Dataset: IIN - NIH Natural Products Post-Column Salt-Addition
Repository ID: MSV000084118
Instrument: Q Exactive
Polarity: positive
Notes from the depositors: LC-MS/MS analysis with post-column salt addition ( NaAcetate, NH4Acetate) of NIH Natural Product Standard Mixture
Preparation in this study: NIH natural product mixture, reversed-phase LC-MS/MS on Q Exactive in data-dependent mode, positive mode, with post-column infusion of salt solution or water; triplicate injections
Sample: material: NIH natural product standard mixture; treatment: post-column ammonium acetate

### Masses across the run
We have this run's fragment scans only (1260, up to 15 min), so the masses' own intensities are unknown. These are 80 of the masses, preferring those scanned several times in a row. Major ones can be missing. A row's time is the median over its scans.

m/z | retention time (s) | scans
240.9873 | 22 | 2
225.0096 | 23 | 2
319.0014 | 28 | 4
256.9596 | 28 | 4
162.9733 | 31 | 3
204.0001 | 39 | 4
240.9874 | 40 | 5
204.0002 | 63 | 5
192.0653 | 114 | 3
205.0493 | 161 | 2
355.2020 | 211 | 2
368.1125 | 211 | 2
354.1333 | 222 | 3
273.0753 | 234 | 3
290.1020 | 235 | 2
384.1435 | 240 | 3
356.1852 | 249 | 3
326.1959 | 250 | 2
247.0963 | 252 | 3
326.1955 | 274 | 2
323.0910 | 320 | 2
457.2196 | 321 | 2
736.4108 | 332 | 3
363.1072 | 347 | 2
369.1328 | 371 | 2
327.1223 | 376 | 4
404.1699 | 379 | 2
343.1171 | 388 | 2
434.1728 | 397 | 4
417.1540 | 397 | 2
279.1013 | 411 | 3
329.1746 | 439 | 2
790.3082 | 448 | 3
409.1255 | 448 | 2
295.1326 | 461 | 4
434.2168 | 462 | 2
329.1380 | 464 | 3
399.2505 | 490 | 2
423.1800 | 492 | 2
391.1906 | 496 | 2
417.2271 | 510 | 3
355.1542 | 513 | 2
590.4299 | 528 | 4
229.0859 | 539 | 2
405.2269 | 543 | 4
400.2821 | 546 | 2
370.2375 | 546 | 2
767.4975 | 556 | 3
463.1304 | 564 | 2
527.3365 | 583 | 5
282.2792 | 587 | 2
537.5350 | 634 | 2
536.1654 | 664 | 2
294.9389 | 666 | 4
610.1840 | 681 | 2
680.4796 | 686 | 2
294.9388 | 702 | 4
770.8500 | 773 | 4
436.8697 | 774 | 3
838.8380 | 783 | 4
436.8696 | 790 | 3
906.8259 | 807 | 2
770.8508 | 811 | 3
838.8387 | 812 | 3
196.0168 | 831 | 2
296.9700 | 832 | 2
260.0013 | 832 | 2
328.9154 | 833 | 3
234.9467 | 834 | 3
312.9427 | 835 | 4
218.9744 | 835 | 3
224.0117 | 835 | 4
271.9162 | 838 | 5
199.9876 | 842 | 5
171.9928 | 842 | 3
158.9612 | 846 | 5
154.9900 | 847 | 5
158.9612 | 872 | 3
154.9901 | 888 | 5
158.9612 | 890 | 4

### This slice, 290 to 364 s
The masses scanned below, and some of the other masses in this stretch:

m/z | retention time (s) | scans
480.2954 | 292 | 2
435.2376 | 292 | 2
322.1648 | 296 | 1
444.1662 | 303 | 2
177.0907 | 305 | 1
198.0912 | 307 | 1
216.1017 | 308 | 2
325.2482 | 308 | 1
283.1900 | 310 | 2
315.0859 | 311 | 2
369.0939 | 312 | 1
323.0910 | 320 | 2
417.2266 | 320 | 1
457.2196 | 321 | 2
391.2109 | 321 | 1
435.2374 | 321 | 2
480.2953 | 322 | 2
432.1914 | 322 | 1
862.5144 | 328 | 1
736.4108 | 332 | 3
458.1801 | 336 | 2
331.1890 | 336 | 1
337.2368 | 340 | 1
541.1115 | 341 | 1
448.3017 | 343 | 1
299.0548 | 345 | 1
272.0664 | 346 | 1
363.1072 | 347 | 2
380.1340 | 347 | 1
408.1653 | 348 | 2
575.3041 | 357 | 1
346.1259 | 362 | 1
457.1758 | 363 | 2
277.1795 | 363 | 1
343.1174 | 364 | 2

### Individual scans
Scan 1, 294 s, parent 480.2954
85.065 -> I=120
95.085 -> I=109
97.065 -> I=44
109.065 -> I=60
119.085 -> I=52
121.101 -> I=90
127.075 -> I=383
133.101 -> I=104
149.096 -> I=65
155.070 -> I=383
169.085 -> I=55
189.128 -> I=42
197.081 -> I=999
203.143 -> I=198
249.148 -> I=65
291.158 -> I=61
C26H42NO7+; most likely C26H38O7 as [M+NH4]+. No structure assigned.
Possible structures for C26H38O7 [M+NH4]+ (probability):
- COc1c(C)c(C(C)(O)C=C(C)C(O)C(C)=CC2(C)OC(C)C3(C)C(C)OC23)oc(=O)c1C (in silico) 0.11
- none of these 0.89
Fragment ions:
- m/z 291.158 C17H23O4+
- m/z 249.148 C15H21O3+
- m/z 203.143 C14H19O+
- m/z 197.081 C10H13O4+
- m/z 189.128 C13H17O+
- m/z 169.085 C9H13O3+
- m/z 155.070 C8H11O3+
- m/z 149.096 C10H13O+
- m/z 133.101 C10H13+
- m/z 127.075 C7H11O2+
- m/z 121.101 C9H13+
- m/z 119.085 C9H11+
- m/z 109.065 C7H9O+
- m/z 97.065 C6H9O+
- m/z 95.085 C7H11+
- m/z 85.065 C5H9O+

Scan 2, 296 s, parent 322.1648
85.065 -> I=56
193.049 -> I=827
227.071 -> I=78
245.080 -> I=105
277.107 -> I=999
C17H24NO5+; most likely C17H20O5 as [M+NH4]+. No structure assigned.
Fragment ions:
- m/z 277.107 C15H17O5+
- m/z 245.080 C14H13O4+
- m/z 227.071 C14H11O3+
- m/z 193.049 C10H9O4+
- m/z 85.065 C5H9O+

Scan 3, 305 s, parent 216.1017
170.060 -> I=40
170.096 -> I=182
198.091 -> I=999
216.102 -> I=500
C13H14NO2+; most likely C13H13NO2 as [M+H]+. No structure assigned.
Fragment ions:
- m/z 216.102 C13H14NO2+ precursor
- m/z 198.091 C13H12NO+
- m/z 170.096 C12H12N+
- m/z 170.060 C11H8NO+

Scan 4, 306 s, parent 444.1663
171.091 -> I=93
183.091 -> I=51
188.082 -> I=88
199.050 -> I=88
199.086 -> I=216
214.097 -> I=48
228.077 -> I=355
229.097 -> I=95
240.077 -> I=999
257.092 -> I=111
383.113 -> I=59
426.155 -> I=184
C24H22N5O4+; most likely C24H21N5O4 as [M+H]+. No structure assigned.
Fragment ions:
- m/z 426.155 C24H20N5O3+
- m/z 383.113 C22H15N4O3+
- m/z 257.092 C14H13N2O3+
- m/z 240.077 C13H10N3O2+
- m/z 229.097 C13H13N2O2+
- m/z 228.077 C12H10N3O2+
- m/z 214.097 C12H12N3O+
- m/z 199.086 C12H11N2O+
- m/z 199.050 C11H7N2O2+
- m/z 188.082 C10H10N3O+
- m/z 183.091 C12H11N2+
- m/z 171.091 C11H11N2+

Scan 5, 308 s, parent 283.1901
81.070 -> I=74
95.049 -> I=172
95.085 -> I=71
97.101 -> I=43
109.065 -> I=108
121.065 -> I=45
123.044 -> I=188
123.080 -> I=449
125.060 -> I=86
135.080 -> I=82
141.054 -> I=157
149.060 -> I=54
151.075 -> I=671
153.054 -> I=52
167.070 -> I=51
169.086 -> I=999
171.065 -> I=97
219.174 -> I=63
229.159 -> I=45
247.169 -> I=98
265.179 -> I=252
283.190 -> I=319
C16H27O4+; most likely C16H26O4 as [M+H]+. No structure assigned.
Possible structures for C16H26O4 [M+H]+ (probability):
- Pholiotone A, CCCCCCC(O)CC1CC2=C(O1)C(O)CCC2=O 0.07
- CCCCCCC(O)C1CCC2=C(O1)C(O)CCC2=O 0.06
- Pholiotone B, CCCCCCC(O)CC1CC2=C(CCC(O)C2=O)O1 0.06
- CCCCCC(O)CC1CCC2=C(O1)C(O)CCC2=O 0.03
- none of these 0.78
Fragment ions:
- m/z 283.190 C16H27O4+ precursor
- m/z 265.179 C16H25O3+
- m/z 247.169 C16H23O2+
- m/z 229.159 C16H21O+
- m/z 219.174 C15H23O+
- m/z 171.065 C8H11O4+
- m/z 169.086 C9H13O3+
- m/z 167.070 C9H11O3+
- m/z 153.054 C8H9O3+
- m/z 151.075 C9H11O2+
- m/z 149.060 C9H9O2+
- m/z 141.054 C7H9O3+
- m/z 135.080 C9H11O+
- m/z 125.060 C7H9O2+
- m/z 123.080 C8H11O+
- m/z 123.044 C7H7O2+
- m/z 121.065 C8H9O+
- m/z 109.065 C7H9O+
- m/z 97.101 C7H13+
- m/z 95.085 C7H11+
- m/z 95.049 C6H7O+
- m/z 81.070 C6H9+

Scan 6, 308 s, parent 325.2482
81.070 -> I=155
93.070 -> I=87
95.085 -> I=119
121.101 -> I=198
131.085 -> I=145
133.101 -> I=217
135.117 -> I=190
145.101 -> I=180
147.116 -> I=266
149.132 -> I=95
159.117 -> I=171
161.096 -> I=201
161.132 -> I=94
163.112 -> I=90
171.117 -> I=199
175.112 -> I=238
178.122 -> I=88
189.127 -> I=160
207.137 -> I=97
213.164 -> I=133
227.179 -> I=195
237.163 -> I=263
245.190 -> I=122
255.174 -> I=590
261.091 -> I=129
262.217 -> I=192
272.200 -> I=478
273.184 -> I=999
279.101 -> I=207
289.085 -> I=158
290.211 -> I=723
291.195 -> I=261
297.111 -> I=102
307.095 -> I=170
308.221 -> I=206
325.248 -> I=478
Mass differences fit NH3 to 308.221, H2O + NH3 to 290.211. Formula candidates: C18H33N2O3+, score 0.70. Top candidate: [M+H]+ of C18H32N2O3. Assuming C18H33N2O3+: peaks explained: 308.221 C18H30NO3+, 290.211 C18H28NO2+, 272.200 C18H26NO+, 262.217 C17H28NO+, 245.190 C17H25O+, 227.179 C17H23+, 213.164 C16H21+, 207.137 C13H19O2+, 178.122 C11H16NO+, 175.112 C12H15O+, 171.117 C13H15+, 163.112 C11H15O+, 161.132 C12H17+, 161.096 C11H13O+, 159.117 C12H15+, 149.132 C11H17+, 147.116 C11H15+, 145.101 C11H13+, 135.117 C10H15+, 133.101 C10H13+, 131.085 C10H11+, 121.101 C9H13+, 95.085 C7H11+, 93.070 C7H9+, 81.070 C6H9+. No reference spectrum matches.

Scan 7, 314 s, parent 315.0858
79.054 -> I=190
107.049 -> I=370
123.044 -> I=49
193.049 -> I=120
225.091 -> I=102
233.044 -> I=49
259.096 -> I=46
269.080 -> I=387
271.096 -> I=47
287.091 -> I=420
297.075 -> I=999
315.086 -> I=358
The ion is C17H15O6+.
Fragment ions:
- m/z 315.086 C17H15O6+ precursor
- m/z 297.075 C17H13O5+
- m/z 287.091 C16H15O5+
- m/z 271.096 C16H15O4+
- m/z 269.080 C16H13O4+
- m/z 259.096 C15H15O4+
- m/z 233.044 C12H9O5+
- m/z 225.091 C15H13O2+
- m/z 193.049 C10H9O4+
- m/z 123.044 C7H7O2+
- m/z 107.049 C7H7O+
- m/z 79.054 C6H7+

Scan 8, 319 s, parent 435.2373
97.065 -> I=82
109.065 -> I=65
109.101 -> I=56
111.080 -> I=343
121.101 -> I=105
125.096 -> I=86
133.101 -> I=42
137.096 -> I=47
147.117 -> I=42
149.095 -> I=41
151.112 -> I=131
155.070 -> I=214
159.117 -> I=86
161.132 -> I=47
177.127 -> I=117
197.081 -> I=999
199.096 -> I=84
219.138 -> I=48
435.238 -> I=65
Likely Penicyrone B, COc1c(C)c(C(C)(O)C=C(C)C(O)C(C)=CC2(C)OC(C)C3(C)OC23)oc(=O)c1C or a close isomer (C24H34O7, [M+H]+).
Possible structures for C24H34O7 [M+H]+ (probability):
- Penicyrone B, COc1c(C)c(C(C)(O)C=C(C)C(O)C(C)=CC2(C)OC(C)C3(C)OC23)oc(=O)c1C 0.07
- Verrucosidinol, COc1c(C)c(C(C)(O)C(O)C(C)=CC(C)=CC2(C)OC(C)C3(C)OC23)oc(=O)c1C 0.06
- none of these 0.87
Fragment ions:
- m/z 435.238 C24H35O7+ precursor
- m/z 219.138 C14H19O2+
- m/z 199.096 C10H15O4+
- m/z 197.081 C10H13O4+
- m/z 177.127 C12H17O+
- m/z 161.132 C12H17+
- m/z 159.117 C12H15+
- m/z 155.070 C8H11O3+
- m/z 151.112 C10H15O+
- m/z 149.095 C10H13O+
- m/z 147.117 C11H15+
- m/z 137.096 C9H13O+
- m/z 133.101 C10H13+
- m/z 125.096 C8H13O+
- m/z 121.101 C9H13+
- m/z 111.080 C7H11O+
- m/z 109.101 C8H13+
- m/z 109.065 C7H9O+
- m/z 97.065 C6H9O+

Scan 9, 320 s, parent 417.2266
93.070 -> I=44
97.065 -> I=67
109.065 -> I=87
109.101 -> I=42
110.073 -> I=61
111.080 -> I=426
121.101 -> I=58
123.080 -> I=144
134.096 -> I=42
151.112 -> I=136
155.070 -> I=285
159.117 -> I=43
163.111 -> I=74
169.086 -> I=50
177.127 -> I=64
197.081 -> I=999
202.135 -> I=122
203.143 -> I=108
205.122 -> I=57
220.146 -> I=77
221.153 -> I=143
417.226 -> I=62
Comes out with scan 8, and the two masses fit one molecule, C24H34O7, as [M+H]+ there and [M+H-H2O]+ here. So this ion is probably C24H33O6+.
Fragment ions:
- m/z 417.226 C24H33O6+ precursor
- m/z 221.153 C14H21O2+
- m/z 205.122 C13H17O2+
- m/z 203.143 C14H19O+
- m/z 202.135 C14H18O+•
- m/z 197.081 C10H13O4+
- m/z 177.127 C12H17O+
- m/z 169.086 C9H13O3+
- m/z 163.111 C11H15O+
- m/z 159.117 C12H15+
- m/z 155.070 C8H11O3+
- m/z 151.112 C10H15O+
- m/z 123.080 C8H11O+
- m/z 121.101 C9H13+
- m/z 111.080 C7H11O+
- m/z 109.101 C8H13+
- m/z 109.065 C7H9O+
- m/z 97.065 C6H9O+
- m/z 93.070 C7H9+

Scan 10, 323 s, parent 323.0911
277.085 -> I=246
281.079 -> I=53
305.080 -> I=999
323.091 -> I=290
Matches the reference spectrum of Tetrangomycin. Formula C19H14O5, ion [M+H]+, structure CC1(O)CC(=O)c2c(ccc3c2C(=O)c2cccc(O)c2C3=O)C1.
Fragment ions:
- m/z 323.091 C19H15O5+ precursor
- m/z 305.080 C19H13O4+
- m/z 277.085 C18H13O3+

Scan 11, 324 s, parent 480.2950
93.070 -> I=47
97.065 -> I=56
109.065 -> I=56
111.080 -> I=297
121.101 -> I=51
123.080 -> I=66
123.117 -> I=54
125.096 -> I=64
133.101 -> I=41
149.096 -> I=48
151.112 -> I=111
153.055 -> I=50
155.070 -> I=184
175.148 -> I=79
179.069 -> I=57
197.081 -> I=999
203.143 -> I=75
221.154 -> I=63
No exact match. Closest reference: Verrucosidinol, COc1c(C)c(C(C)(O)C(O)C(C)=CC(C)=CC2(C)OC(C)C3(C)OC23)oc(=O)c1C ([M+NH4]+ 452.2643), shifted by +28.0313 (+C2H4). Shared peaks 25, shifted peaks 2. Formula C26H38O7, [M+NH4]+. The formula is firmer than the structure.
Fragment ions:
- m/z 221.154 C14H21O2+
- m/z 203.143 C14H19O+
- m/z 197.081 C10H13O4+
- m/z 175.148 C13H19+
- m/z 155.070 C8H11O3+
- m/z 151.112 C10H15O+
- m/z 149.096 C10H13O+
- m/z 133.101 C10H13+
- m/z 125.096 C8H13O+
- m/z 123.117 C9H15+
- m/z 123.080 C8H11O+
- m/z 121.101 C9H13+
- m/z 111.080 C7H11O+
- m/z 109.065 C7H9O+
- m/z 97.065 C6H9O+
- m/z 93.070 C7H9+

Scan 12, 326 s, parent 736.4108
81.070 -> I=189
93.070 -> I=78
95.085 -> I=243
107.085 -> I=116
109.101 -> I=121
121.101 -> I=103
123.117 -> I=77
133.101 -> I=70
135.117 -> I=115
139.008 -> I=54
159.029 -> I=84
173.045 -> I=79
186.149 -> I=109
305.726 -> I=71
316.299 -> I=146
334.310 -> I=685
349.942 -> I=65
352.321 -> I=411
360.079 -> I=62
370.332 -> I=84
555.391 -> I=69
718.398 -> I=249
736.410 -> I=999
Ion formula probably C35H62NO15+.
Fragment ions:
- m/z 736.410 C35H62NO15+ precursor
- m/z 718.398 C35H60NO14+
- m/z 370.332 C22H44NO3+
- m/z 352.321 C22H42NO2+
- m/z 334.310 C22H40NO+
- m/z 316.299 C22H38N+
- m/z 186.149 C10H20NO2+
- m/z 173.045 C7H9O5+
- m/z 159.029 C6H7O5+
- m/z 135.117 C10H15+
- m/z 133.101 C10H13+
- m/z 123.117 C9H15+
- m/z 121.101 C9H13+
- m/z 109.101 C8H13+
- m/z 107.085 C8H11+
- m/z 95.085 C7H11+
- m/z 93.070 C7H9+
- m/z 81.070 C6H9+

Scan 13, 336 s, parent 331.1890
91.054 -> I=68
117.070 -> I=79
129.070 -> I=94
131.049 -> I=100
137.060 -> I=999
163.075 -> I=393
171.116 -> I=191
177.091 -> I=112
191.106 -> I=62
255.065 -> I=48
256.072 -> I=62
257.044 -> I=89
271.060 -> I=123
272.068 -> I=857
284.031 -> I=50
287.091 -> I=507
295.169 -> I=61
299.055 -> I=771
Ion formula probably C20H27O4+. A better scan would help confirm this. Much of the strong signal is not assigned to this ion.

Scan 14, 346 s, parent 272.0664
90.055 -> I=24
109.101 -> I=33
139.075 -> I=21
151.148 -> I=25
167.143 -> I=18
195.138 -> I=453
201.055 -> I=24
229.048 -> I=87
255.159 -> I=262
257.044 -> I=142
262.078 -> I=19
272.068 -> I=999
Small ions: 109.101 C8H13+, 90.055 C3H8NO2+. No confident formula. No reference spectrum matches.

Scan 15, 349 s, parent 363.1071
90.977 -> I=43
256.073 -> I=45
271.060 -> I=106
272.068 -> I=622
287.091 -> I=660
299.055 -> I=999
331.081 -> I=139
[M+H]+, C18H18O8, O(C)C(=O)c1cc(O)cc(OC)c1Oc1cc(C)cc(O)c1C(=O)OC, methyl asterrate [level 2].
Fragment ions:
- m/z 331.081 C17H15O7+
- m/z 299.055 C16H11O6+
- m/z 287.091 C16H15O5+
- m/z 272.068 C15H12O5+•
- m/z 271.060 C15H11O5+

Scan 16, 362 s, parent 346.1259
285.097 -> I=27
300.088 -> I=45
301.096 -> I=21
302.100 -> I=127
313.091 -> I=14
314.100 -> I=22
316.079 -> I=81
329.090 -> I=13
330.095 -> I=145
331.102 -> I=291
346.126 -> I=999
Formula candidates: C11H25NO9P+, score 0.62; C16H21NNaO6+, score 0.18. Assuming C11H25NO9P+: peaks explained: 330.095 C10H21NO9P+, 316.079 C9H19NO9P+, 314.100 C10H21NO8P+, 302.100 C9H21NO8P+. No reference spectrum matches.

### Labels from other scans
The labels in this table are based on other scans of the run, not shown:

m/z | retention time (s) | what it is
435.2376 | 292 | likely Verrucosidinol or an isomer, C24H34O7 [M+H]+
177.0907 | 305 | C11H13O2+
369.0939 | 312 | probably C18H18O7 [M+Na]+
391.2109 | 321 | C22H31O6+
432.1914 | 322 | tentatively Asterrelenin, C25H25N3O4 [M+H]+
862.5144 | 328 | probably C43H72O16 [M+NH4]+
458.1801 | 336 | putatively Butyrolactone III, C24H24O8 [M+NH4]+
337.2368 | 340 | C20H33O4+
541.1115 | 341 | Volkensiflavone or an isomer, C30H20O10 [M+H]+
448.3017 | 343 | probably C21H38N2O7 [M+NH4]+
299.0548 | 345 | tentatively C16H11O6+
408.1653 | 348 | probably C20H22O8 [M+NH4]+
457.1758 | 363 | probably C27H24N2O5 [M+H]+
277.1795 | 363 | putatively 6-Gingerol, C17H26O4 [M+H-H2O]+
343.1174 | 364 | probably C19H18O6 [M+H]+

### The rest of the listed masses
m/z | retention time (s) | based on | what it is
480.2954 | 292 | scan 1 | probably C26H38O7 [M+NH4]+
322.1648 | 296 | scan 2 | probably C17H20O5 [M+NH4]+
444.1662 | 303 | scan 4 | probably C24H21N5O4 [M+H]+
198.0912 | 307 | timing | probably [M+H-H2O]+ of the molecule that gives 216.1017 (C13H13NO2)
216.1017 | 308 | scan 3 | probably C13H13NO2 [M+H]+
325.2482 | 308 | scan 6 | not assigned
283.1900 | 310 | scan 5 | probably C16H26O4 [M+H]+
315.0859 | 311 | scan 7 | C17H15O6+
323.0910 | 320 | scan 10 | putatively Tetrangomycin, C19H14O5 [M+H]+
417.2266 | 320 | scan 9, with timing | probably [M+H-H2O]+ of the molecule that gives 435.2374 (likely Penicyrone B or an isomer)
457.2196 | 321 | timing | probably [M+Na]+ of the molecule that gives 435.2374 (likely Penicyrone B or an isomer)
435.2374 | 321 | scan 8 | likely Penicyrone B or an isomer, C24H34O7 [M+H]+
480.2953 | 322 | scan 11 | probably C26H38O7 [M+NH4]+
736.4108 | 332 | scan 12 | tentatively C35H62NO15+
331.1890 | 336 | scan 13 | tentatively C20H27O4+ (the spectrum may be mixed)
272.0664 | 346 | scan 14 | not assigned
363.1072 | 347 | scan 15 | putatively methyl asterrate, C18H18O8 [M+H]+
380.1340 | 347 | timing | probably [M+NH4]+ of the molecule that gives 363.1072 (putatively methyl asterrate)
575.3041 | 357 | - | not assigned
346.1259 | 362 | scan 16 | not assigned

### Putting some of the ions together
- At 308 s, 2 masses probably come from one molecule, C13H13NO2: 216.1017 [M+H]+ and 198.0912 [M+H-H2O]+.
- At 321 s, 3 masses probably come from one molecule, likely Penicyrone B or an isomer (C24H34O7): 435.2374 [M+H]+, 457.2196 [M+Na]+ and 417.2266 [M+H-H2O]+.
- At 347 s, 2 masses probably come from one molecule, putatively methyl asterrate (C18H18O8): 363.1072 [M+H]+ and 380.1340 [M+NH4]+.